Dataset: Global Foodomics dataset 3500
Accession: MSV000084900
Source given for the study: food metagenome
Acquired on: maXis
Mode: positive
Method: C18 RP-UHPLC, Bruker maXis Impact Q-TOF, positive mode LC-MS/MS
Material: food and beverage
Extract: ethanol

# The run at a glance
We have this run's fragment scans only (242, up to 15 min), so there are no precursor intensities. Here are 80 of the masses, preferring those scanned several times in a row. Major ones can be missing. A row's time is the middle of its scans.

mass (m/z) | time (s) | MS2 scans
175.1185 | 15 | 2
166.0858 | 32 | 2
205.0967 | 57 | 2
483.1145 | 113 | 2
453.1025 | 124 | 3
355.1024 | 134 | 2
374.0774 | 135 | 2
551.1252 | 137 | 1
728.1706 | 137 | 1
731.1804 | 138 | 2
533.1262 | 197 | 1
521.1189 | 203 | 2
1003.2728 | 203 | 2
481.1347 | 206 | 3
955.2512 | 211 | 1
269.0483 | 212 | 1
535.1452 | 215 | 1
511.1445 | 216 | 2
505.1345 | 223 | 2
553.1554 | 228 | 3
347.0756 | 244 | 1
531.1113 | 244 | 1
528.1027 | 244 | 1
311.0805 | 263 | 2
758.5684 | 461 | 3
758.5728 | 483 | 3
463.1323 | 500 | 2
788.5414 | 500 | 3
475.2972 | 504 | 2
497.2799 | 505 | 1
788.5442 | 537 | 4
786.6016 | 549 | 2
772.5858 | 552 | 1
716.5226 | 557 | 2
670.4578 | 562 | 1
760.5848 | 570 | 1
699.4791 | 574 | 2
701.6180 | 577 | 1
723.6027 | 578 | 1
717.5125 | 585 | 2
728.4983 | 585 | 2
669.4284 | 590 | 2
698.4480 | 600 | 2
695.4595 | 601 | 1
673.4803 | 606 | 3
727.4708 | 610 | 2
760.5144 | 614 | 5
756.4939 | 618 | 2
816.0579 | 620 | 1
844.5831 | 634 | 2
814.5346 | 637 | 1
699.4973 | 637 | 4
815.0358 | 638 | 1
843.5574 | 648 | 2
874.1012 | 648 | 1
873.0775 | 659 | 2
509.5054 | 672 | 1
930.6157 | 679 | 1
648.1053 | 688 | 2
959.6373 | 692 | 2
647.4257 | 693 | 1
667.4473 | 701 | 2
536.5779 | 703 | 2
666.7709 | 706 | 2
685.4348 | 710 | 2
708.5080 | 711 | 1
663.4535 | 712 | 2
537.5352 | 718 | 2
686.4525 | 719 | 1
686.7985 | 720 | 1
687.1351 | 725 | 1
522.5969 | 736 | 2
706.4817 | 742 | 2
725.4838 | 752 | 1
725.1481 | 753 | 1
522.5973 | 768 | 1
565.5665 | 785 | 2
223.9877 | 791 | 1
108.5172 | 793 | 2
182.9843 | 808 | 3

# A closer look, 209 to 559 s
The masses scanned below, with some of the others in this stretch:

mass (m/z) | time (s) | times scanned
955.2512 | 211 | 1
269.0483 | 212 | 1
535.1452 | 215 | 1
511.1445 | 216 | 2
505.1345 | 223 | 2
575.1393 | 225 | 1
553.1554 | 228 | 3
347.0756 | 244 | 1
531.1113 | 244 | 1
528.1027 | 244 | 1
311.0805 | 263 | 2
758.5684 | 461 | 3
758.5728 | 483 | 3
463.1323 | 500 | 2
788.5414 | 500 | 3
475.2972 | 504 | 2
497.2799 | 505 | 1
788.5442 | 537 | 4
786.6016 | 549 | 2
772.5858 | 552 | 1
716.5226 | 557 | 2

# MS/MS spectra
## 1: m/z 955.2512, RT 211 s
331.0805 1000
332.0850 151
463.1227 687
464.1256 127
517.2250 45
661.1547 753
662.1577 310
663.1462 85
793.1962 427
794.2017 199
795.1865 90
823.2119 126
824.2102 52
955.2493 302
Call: Neutral losses: C5H8O4 to 823.2119, C6H10O5 to 793.1962. No confident formula. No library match.

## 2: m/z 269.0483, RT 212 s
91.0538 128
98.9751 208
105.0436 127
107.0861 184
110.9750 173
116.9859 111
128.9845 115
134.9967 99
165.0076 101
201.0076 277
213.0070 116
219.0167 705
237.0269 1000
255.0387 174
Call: Fragments with one fitting formula: 107.0861 C8H11+, 91.0538 C7H7+. No confident formula. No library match.

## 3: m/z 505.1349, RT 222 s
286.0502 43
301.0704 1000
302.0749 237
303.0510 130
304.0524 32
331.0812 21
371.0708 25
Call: C24H25O12+; most likely C24H24O12 as [M+H]+. No structure assigned. Confidence 0.71.
Annotated peaks: 301.0704 = C16H13O6+; 303.0510 = C15H11O7+

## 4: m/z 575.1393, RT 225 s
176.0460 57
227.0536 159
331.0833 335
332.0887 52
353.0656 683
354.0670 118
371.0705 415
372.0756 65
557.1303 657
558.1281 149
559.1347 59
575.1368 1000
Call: The ion is C25H28NaO14+. Another ion of the same compound would help confirm this.

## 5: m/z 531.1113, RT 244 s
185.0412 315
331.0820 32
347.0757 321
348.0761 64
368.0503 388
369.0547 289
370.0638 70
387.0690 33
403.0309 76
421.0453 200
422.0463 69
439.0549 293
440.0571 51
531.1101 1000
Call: Likely Syringetin-3-O-glucoside, COc1cc(-c2oc3cc(O)cc(O)c3c(=O)c2OC2OC(CO)C(O)C(O)C2O)cc(OC)c1O or a close isomer (C23H24O13, [M+Na]+). Confidence 0.80. Likely class: Flavonoids.
Annotated peaks: 185.0412 = C6H10NaO5+; 331.0820 = C17H15O7+; 368.0503 = C17H13NaO8+•; 370.0638 = C17H15NaO8+•; 403.0309 = C18H11O11+; 531.1101 = precursor

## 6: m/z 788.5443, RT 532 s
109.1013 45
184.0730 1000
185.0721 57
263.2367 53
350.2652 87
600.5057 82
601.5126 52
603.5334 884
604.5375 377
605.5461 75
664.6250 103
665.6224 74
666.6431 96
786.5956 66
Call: [M+H]+ of PS 36:2, C42H78NO10P (rule-based lipid annotation).
Annotated peaks: 109.1013 = C8H13+; 263.2367 = C18H31O+; 603.5334 = C39H71O4+ (loss of C3H8NO6P)

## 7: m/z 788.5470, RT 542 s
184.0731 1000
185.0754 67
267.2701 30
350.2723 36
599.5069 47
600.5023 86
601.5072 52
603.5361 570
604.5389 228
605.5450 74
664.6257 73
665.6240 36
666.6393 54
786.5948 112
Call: phosphatidylserine; PS 36:2; C42H78NO10P; [M+H]+. Only the total of carbons and double bonds is known.
Annotated peaks: 603.5361 = C39H71O4+ (loss of C3H8NO6P)

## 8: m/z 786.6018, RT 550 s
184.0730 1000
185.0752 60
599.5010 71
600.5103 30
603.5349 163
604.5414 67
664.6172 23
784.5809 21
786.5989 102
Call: Level 3: PC 36:2 | C44H84NO8P | [M+H]+. Sum composition; the individual chains are not resolved.
Annotated peaks: 184.0730 = C5H15NO4P+; 603.5349 = C39H71O4+ (loss of C5H14NO4P); 786.5989 = precursor

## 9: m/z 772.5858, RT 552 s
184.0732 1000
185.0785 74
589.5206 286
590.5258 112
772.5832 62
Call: Ion formula probably C43H83NO8P+.
Annotated peaks: 184.0732 = C5H15NO4P+; 589.5206 = C38H69O4+ (loss of C5H14NO4P); 772.5832 = precursor

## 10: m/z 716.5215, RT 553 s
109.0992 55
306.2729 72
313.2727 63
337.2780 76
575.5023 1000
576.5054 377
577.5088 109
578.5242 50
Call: PE 34:2, C39H74NO8P, [M+H]+; phosphatidylethanolamine by its class-specific fragments. Only the total of carbons and double bonds is known.
Annotated peaks: 313.2727 = C19H37O3+; 575.5023 = C37H67O4+ (loss of C2H8NO4P)

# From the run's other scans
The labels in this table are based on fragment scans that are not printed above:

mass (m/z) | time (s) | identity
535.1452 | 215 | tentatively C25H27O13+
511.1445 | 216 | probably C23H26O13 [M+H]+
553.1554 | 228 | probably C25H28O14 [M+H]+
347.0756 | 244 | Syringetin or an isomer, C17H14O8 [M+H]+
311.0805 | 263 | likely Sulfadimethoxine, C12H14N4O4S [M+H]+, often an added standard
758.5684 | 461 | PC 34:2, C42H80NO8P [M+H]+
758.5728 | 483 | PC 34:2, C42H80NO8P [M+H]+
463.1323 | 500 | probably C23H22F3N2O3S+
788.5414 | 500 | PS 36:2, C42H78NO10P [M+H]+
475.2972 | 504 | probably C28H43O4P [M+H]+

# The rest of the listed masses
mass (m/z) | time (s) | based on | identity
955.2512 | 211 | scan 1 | unassigned
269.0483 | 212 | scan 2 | unassigned
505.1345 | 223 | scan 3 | probably C24H24O12 [M+H]+
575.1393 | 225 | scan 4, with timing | probably [M+Na]+ of the molecule that gives 553.1554 (C25H28O14)
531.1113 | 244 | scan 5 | likely Syringetin-3-O-glucoside or an isomer, C23H24O13 [M+Na]+
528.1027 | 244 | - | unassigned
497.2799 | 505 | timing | probably [M+Na]+ of the molecule that gives 475.2972 (C28H43O4P)
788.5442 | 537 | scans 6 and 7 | PS 36:2, C42H78NO10P [M+H]+
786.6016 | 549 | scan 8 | PC 36:2, C44H84NO8P [M+H]+
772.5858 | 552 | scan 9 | tentatively C43H83NO8P+
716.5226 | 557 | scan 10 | PE 34:2, C39H74NO8P [M+H]+

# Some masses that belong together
- At 228 s, 2 masses probably come from one molecule, C25H28O14: 553.1554 [M+H]+ and 575.1393 [M+Na]+.
- At 504 s, 2 masses probably come from one molecule, C28H43O4P: 475.2972 [M+H]+ and 497.2799 [M+Na]+.